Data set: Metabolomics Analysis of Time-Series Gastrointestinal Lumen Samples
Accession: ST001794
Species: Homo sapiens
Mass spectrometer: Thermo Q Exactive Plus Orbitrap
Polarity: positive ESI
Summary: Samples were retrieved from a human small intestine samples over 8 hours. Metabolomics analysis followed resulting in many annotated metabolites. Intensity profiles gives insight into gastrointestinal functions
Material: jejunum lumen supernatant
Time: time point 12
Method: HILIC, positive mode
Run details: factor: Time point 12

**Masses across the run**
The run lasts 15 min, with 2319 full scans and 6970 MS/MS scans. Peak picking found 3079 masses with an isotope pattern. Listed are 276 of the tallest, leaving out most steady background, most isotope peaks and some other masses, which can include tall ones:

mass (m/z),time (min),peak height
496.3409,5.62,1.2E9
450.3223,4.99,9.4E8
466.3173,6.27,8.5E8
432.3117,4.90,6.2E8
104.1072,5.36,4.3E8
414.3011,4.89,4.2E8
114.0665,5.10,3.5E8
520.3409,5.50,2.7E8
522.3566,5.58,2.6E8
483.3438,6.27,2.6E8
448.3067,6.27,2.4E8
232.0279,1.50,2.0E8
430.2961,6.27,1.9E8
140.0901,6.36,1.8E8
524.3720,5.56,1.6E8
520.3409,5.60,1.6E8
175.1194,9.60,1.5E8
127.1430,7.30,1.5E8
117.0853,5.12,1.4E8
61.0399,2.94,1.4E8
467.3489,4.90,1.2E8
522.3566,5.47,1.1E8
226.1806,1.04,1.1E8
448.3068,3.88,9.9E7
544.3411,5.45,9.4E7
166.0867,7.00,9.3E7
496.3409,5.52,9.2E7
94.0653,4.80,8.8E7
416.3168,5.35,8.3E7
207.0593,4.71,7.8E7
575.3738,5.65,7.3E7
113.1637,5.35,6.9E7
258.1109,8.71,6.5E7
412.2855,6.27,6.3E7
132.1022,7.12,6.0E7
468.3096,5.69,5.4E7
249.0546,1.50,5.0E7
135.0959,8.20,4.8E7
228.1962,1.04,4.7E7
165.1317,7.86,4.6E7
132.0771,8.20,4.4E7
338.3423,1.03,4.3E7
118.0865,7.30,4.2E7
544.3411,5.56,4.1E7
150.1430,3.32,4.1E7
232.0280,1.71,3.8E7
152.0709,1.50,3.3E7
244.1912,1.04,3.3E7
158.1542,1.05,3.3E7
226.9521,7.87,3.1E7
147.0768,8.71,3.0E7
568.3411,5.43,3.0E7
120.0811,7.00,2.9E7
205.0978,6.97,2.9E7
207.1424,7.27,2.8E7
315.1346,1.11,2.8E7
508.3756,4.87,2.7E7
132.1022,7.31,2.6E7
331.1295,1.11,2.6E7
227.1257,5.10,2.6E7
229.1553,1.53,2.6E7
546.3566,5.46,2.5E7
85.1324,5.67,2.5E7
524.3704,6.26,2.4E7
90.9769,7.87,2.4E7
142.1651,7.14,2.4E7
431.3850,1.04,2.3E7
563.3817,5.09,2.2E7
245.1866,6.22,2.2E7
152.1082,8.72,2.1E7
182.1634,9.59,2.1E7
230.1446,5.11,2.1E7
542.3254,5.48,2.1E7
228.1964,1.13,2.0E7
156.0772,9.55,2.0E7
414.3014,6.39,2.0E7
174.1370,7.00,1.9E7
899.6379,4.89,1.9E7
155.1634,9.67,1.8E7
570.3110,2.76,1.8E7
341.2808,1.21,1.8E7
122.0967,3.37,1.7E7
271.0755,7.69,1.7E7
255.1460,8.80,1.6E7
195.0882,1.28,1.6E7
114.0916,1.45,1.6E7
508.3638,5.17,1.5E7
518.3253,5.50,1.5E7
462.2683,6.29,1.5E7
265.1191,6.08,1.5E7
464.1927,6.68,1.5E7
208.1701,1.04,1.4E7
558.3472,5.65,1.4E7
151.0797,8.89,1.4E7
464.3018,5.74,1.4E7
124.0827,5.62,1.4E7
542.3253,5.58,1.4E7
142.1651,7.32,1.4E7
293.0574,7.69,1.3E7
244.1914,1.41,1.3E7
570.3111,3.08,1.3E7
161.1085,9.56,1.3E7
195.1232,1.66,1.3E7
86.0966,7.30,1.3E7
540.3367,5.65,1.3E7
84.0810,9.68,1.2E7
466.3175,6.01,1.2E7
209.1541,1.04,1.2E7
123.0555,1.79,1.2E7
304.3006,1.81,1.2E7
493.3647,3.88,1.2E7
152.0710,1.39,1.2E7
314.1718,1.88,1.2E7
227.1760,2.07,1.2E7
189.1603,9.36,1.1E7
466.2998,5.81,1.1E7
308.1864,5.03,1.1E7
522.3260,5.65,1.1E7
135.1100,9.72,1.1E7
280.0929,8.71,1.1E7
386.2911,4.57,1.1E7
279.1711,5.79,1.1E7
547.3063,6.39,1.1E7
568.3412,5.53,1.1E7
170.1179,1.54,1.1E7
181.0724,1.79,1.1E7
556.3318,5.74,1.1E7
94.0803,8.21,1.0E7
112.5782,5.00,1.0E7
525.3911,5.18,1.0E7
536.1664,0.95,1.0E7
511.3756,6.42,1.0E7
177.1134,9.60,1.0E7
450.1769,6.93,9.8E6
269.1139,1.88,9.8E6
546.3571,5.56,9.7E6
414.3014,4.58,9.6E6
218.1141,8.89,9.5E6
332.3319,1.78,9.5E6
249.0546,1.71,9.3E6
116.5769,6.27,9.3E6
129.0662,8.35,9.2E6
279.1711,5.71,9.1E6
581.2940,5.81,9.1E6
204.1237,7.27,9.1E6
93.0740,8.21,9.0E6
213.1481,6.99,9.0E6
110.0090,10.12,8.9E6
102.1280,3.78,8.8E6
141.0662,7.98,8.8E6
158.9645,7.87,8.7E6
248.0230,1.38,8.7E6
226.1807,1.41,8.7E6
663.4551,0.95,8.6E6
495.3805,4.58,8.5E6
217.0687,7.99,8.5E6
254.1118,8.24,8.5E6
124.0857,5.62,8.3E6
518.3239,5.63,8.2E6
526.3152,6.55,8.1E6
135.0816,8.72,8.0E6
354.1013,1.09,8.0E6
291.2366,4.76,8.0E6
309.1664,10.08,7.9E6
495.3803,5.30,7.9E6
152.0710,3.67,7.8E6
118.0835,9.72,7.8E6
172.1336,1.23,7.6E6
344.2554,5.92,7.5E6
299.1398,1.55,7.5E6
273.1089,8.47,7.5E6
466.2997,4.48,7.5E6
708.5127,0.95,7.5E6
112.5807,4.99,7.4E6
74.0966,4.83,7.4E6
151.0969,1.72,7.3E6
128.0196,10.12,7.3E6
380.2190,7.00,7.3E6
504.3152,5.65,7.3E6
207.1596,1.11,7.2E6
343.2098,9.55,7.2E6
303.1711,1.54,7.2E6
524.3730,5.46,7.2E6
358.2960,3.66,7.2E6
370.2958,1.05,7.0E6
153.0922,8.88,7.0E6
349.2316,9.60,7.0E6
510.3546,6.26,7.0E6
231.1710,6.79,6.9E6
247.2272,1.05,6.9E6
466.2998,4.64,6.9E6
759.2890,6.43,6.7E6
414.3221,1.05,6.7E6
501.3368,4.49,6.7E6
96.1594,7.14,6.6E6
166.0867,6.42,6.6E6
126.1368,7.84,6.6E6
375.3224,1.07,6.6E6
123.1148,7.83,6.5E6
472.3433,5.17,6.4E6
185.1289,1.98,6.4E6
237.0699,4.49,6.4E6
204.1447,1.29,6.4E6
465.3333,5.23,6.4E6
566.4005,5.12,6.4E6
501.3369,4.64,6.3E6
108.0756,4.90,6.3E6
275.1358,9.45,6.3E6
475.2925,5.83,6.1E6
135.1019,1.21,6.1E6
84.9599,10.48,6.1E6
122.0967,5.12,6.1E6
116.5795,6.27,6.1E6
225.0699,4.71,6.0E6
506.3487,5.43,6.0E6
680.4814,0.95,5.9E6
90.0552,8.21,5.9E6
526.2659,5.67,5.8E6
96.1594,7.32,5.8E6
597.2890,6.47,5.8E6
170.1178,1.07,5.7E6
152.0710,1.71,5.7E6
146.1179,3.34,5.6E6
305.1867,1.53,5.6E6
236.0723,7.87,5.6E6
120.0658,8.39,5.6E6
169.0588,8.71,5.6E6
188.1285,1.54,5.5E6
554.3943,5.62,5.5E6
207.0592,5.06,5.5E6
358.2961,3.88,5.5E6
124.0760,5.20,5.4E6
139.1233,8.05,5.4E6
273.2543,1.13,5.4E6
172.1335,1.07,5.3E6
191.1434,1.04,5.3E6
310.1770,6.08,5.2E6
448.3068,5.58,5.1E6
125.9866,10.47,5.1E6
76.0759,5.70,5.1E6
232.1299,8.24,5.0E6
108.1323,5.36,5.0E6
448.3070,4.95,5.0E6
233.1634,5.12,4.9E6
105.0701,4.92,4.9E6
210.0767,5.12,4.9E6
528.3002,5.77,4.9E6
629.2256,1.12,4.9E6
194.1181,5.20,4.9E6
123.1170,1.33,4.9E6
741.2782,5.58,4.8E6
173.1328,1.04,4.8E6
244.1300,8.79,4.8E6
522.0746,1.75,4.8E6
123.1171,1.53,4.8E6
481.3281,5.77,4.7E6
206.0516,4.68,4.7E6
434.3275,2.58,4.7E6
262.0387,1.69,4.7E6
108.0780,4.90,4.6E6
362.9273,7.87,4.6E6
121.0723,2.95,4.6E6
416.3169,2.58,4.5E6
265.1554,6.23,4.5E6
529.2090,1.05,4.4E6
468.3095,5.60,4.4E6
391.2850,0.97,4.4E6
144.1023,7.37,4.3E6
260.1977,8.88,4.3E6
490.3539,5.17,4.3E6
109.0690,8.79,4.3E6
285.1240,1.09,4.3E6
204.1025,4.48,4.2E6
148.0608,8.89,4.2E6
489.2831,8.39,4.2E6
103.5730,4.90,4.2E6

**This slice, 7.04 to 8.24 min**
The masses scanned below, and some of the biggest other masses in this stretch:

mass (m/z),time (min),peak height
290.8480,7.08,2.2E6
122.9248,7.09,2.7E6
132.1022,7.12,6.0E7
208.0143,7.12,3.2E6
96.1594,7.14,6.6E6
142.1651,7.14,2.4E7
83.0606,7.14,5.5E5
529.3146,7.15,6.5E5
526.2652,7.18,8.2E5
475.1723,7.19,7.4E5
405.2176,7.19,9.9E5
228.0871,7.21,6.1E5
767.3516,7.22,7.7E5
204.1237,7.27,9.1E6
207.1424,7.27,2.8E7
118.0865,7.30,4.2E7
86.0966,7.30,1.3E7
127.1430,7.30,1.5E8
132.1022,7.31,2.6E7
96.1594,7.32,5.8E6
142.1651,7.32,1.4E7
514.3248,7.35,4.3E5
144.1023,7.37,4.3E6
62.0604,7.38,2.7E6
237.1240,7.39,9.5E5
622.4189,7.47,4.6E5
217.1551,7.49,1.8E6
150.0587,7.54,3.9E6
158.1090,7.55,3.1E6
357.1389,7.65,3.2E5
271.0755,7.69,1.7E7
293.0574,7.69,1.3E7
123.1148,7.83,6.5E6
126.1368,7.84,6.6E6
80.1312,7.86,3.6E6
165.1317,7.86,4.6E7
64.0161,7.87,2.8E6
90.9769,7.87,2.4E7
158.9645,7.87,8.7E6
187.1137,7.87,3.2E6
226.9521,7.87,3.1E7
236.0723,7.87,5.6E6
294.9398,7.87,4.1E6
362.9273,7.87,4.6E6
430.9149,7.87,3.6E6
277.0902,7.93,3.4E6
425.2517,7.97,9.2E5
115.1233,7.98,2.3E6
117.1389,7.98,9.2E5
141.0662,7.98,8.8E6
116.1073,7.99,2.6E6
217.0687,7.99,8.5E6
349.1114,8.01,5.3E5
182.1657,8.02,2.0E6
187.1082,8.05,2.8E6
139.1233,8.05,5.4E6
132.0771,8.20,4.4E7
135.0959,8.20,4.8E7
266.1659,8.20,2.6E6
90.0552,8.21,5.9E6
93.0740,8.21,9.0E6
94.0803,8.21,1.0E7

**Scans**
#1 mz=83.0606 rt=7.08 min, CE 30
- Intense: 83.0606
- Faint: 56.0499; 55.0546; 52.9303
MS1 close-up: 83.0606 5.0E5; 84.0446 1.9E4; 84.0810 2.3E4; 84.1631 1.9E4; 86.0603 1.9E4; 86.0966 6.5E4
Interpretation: Ion C4H7N2+, likely [M+H]+ of C4H6N2; structure open. Confidence 0.92.
Chance of each structure for C4H6N2 [M+H]+:
Fomepizole, Cc1cn[nH]c1 0.33
2-Methylimidazole, Cc1ncc[nH]1 0.09
1-Methylimidazole, Cn1ccnc1 0.08
something else 0.50

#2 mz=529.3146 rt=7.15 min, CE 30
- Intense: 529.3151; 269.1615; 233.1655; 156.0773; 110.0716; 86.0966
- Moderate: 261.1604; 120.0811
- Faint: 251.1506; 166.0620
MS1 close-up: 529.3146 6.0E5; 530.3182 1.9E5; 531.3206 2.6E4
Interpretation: Ion formula C27H41N6O5+; adduct and structure open. Confidence 1.00. Class: Polypeptides.

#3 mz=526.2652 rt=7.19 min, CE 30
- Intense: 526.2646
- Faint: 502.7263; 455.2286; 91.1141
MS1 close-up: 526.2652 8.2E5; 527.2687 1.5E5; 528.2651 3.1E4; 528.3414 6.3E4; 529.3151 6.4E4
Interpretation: Ion C22H41KN5O7+, likely [M+K]+ of C22H41N5O7; structure open. Confidence 0.91. Class: Carboxylic acids and derivatives. Another ion of the same compound would help confirm this.

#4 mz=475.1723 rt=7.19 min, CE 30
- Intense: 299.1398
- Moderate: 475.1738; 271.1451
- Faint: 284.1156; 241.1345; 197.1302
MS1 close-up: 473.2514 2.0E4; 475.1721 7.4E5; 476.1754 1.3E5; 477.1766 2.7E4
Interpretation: Ranked ion formulas (unconfirmed): C23H27N2O9+ 0.73. The first would be C23H26N2O9 as [M+H]+. Mass differences fit C6H8O6 to 299.1398.

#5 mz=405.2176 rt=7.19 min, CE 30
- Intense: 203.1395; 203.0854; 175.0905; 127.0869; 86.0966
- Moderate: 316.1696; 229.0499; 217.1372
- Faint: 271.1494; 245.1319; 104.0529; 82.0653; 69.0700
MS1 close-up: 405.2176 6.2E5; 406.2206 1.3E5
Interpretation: Fragments: 316.1696 C14H26N3O3S+, 217.1372 C10H21N2OS+, 203.1395 C9H19N2O3+, 175.0905 C7H15N2OS+, 127.0869 C6H11N2O+, 86.0966 C5H12N+. Ion C17H33N4O5S+, likely [M+H]+ of C17H32N4O5S; structure open. Confidence 0.99. Class: Polypeptides.

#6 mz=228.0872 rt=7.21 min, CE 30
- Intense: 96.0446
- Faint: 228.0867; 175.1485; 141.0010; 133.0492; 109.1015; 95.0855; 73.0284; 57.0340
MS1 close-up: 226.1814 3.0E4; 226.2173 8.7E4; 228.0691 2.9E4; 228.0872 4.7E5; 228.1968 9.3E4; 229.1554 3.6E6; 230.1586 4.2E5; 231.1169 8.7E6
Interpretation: Fragments: 133.0492 C5H9O4+, 96.0446 C5H6NO+. Ion formula C10H14NO5+; adduct and structure open. Confidence 0.99.

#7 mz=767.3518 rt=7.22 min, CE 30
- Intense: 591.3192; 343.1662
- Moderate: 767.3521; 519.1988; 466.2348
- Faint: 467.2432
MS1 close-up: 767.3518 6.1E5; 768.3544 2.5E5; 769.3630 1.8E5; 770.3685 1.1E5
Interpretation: Best ion formula, uncertain: C39H51N4O12+. Confidence 0.51.

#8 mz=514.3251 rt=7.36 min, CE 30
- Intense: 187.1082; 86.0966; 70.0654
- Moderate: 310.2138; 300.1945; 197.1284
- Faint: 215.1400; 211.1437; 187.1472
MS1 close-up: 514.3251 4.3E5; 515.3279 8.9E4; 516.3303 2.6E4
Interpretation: Best ion formula, uncertain: C24H44N5O7+. Confidence 0.67.

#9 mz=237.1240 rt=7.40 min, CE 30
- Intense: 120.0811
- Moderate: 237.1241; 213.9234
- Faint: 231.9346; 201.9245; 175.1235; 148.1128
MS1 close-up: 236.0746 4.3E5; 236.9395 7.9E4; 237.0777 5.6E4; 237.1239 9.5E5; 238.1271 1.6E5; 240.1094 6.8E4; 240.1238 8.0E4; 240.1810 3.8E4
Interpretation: Ion C12H17N2O3+, likely [M+H]+ of C12H16N2O3; structure open. Confidence 0.88.

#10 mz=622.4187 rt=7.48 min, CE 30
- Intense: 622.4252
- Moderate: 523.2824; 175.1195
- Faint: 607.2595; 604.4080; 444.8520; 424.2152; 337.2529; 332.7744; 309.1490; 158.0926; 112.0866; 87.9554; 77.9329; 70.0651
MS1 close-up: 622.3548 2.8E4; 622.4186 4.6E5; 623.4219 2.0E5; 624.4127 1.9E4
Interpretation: Mass differences fit H2O to 604.4080. Small ions: 158.0926 C6H12N3O2+, 70.0651 C4H8N+.

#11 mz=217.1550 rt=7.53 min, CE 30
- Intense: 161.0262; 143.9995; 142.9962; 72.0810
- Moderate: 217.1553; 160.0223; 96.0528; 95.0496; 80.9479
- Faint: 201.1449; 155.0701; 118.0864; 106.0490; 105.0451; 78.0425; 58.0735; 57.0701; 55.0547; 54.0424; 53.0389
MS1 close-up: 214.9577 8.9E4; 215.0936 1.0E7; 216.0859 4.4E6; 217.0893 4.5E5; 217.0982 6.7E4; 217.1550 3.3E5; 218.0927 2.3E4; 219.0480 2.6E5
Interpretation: Ion C10H21N2O3+, likely [M+H]+ of C10H20N2O3; structure open. The spectrum may be mixed.

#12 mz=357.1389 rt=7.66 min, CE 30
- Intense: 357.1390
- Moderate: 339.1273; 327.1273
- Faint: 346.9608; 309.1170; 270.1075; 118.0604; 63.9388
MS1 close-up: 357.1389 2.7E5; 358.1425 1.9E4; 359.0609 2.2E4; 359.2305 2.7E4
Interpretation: Ranked ion formulas (unconfirmed): C18H21N4O2S+ 0.84. The first would be C18H20N4O2S as [M+H]+. Assuming C18H21N4O2S+: assigned ions: 339.1273 C18H19N4OS+, 327.1273 C17H19N4OS+, 309.1170 C17H17N4S+, 270.1075 C15H16N3S+. Mass differences fit H2O to 339.1273, CH2O to 327.1273.

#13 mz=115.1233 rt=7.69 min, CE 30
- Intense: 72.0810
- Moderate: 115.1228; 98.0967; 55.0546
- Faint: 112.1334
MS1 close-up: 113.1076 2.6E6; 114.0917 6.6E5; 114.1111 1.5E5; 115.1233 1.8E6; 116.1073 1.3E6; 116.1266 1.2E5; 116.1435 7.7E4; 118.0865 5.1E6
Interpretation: Ion C6H15N2+, likely [M+H]+ of C6H14N2; structure open. Confidence 0.74.
Chance of each structure for C6H14N2 [M+H]+:
2,4,5-trimethylimidazolidine, CC1NC(C)C(C)N1 0.04
2-methyl-1,3-diazepane, CC1NCCCCN1 0.04
N'-ethenylbutane-1,4-diamine, C=CNCCCCN 0.04
2-(aziridin-1-yl)-2-methylpropan-1-amine, CC(C)(CN)N1CC1 0.03
something else 0.85

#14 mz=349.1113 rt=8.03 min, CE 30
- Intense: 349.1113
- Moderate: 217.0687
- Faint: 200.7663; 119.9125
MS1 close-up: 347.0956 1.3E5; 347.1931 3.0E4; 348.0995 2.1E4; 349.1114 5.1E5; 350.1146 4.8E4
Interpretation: Best ion formula, uncertain: C12H22NaO10+. Confidence 0.88.
Chance of each structure for C12H22O10 [M+Na]+:
COC1OC(CO)C(O)C(O)C1OC1OCC(O)C(O)C1O 0.09
COC1OC(CO)C(OC2OCC(O)C(O)C2O)C(O)C1O 0.03
something else 0.88

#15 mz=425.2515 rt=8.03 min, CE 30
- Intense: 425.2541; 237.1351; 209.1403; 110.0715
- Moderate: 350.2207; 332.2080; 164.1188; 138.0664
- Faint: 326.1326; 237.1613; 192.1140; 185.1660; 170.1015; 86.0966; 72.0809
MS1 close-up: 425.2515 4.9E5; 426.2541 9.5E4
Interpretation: Ion C19H33N6O5+, likely [M+H]+ of C19H32N6O5; structure open. Confidence 0.98. Class: Polypeptides.
Chance of each structure for C19H32N6O5 [M+H]+:
CC(C)CC(NC(=O)C(NC(=O)C(N)Cc1cnc[nH]1)C(C)C)C(=O)NCC(=O)O (in silico) 0.14
CCC(C)C(NC(=O)C(NC(=O)C(N)Cc1cnc[nH]1)C(C)C)C(=O)NCC(=O)O (in silico) 0.05
something else 0.81

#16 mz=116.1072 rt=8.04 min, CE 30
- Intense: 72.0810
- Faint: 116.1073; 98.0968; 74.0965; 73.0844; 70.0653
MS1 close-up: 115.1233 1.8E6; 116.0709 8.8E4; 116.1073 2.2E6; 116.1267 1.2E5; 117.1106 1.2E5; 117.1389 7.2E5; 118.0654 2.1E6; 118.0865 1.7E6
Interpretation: Ion formula C6H14NO+; adduct and structure open. Confidence 1.00.

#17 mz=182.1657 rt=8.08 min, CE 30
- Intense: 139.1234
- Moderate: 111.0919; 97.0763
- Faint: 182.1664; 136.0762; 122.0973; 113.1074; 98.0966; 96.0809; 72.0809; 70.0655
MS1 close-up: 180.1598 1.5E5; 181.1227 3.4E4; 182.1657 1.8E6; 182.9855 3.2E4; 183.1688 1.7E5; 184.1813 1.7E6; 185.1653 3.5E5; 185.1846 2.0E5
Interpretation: Fragment formulas: 139.1234 C8H15N2+, 111.0919 C6H11N2+, 97.0763 C5H9N2+. Ion C10H20N3+, likely [M+H]+ of C10H19N3; structure open. Confidence 0.82.

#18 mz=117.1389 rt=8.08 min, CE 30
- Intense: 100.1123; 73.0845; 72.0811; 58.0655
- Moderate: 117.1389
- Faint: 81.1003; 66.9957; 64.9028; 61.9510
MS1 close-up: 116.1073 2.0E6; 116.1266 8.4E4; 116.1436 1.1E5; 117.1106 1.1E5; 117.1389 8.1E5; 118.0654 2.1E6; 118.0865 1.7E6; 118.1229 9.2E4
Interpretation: Ion C6H17N2+, likely [M+H]+ of C6H16N2; structure open. Confidence 0.98.

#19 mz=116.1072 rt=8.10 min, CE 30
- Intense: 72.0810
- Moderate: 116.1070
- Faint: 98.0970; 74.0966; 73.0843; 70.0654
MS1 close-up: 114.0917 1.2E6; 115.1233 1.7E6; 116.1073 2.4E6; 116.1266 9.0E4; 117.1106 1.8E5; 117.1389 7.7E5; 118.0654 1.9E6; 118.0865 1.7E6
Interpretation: Fragments: 98.0970 C6H12N+, 72.0810 C4H10N+. Ion formula C6H14NO+; adduct and structure open. Confidence 1.00.

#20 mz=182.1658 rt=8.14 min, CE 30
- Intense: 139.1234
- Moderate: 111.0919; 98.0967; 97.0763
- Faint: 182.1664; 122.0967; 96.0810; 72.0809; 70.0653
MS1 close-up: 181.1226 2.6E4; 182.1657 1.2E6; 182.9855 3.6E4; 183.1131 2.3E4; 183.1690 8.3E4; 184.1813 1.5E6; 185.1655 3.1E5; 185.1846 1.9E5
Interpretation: Ion C10H20N3+, likely [M+H]+ of C10H19N3; structure open. Confidence 0.82.

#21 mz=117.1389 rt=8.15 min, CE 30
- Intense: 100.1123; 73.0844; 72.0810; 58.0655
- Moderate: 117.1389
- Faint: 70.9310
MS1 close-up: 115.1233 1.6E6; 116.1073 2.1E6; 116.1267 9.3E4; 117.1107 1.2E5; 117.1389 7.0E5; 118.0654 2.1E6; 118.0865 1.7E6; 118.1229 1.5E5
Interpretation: Assigned ions: 100.1123 C6H14N+, 72.0810 C4H10N+, 58.0655 C3H8N+. Ion C6H17N2+, likely [M+H]+ of C6H16N2; structure open. Confidence 0.98. Class: Organonitrogen compounds.

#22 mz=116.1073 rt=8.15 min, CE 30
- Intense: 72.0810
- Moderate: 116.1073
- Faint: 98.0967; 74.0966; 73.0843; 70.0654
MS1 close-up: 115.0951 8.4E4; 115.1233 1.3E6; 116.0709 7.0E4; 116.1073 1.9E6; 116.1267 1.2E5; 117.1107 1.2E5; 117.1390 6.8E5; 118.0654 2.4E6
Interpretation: Ion formula C6H14NO+; adduct and structure open. Confidence 1.00.

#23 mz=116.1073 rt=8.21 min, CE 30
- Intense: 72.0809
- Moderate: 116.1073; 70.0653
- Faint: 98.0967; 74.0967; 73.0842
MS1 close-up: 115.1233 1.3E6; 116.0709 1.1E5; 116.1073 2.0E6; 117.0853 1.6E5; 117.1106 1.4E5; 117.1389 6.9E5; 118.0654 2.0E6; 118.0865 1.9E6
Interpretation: Ion formula C6H14NO+; adduct and structure open. Confidence 1.00.

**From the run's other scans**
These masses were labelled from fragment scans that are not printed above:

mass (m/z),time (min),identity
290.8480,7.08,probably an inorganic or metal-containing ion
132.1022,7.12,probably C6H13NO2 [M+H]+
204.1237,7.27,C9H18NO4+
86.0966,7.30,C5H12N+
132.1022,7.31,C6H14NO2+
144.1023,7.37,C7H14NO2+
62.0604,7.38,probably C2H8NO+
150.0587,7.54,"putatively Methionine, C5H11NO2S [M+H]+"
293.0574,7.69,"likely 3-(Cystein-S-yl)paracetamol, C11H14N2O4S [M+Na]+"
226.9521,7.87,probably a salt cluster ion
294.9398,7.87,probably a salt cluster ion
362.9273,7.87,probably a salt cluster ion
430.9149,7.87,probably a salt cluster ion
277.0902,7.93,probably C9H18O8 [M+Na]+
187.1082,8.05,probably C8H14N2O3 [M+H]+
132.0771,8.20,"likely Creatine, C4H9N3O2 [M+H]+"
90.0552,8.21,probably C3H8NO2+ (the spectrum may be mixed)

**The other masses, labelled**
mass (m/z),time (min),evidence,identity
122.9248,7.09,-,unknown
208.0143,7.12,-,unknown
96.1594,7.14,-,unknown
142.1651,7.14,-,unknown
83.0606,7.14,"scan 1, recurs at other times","probably C4H6N2 [M+H]+ (perhaps background, or a peak's tail)"
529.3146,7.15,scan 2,C27H41N6O5+
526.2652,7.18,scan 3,probably C22H41N5O7 [M+K]+
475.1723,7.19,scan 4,unknown
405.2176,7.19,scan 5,probably C17H32N4O5S [M+H]+
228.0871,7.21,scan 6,C10H14NO5+
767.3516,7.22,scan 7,tentatively C39H51N4O12+
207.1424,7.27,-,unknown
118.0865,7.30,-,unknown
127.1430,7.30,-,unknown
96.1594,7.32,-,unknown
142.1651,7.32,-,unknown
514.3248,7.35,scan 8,tentatively C24H44N5O7+
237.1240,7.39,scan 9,probably C12H16N2O3 [M+H]+
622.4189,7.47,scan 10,unknown
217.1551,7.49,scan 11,probably C10H20N2O3 [M+H]+ (the spectrum may be mixed)
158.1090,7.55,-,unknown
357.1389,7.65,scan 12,unknown
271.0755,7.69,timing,probably [M+H]+ of the molecule that gives 293.0574 (likely 3-(Cystein-S-yl)paracetamol)
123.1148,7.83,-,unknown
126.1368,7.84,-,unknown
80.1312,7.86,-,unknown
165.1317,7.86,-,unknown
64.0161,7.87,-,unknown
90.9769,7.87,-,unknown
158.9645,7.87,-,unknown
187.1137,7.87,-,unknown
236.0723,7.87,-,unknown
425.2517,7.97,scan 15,probably C19H32N6O5 [M+H]+
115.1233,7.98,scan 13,probably C6H14N2 [M+H]+
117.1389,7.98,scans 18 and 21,probably C6H16N2 [M+H]+
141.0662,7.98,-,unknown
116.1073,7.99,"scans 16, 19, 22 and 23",C6H14NO+
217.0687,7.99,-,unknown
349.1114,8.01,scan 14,tentatively C12H22NaO10+
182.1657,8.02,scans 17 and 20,probably C10H19N3 [M+H]+
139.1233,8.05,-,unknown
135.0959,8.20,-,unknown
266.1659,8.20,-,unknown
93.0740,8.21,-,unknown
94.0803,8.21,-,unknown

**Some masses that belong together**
- At 7.69 min, 2 masses probably come from one molecule, likely 3-(Cystein-S-yl)paracetamol (C11H14N2O4S): 293.0574 [M+Na]+ and 271.0755 [M+H]+.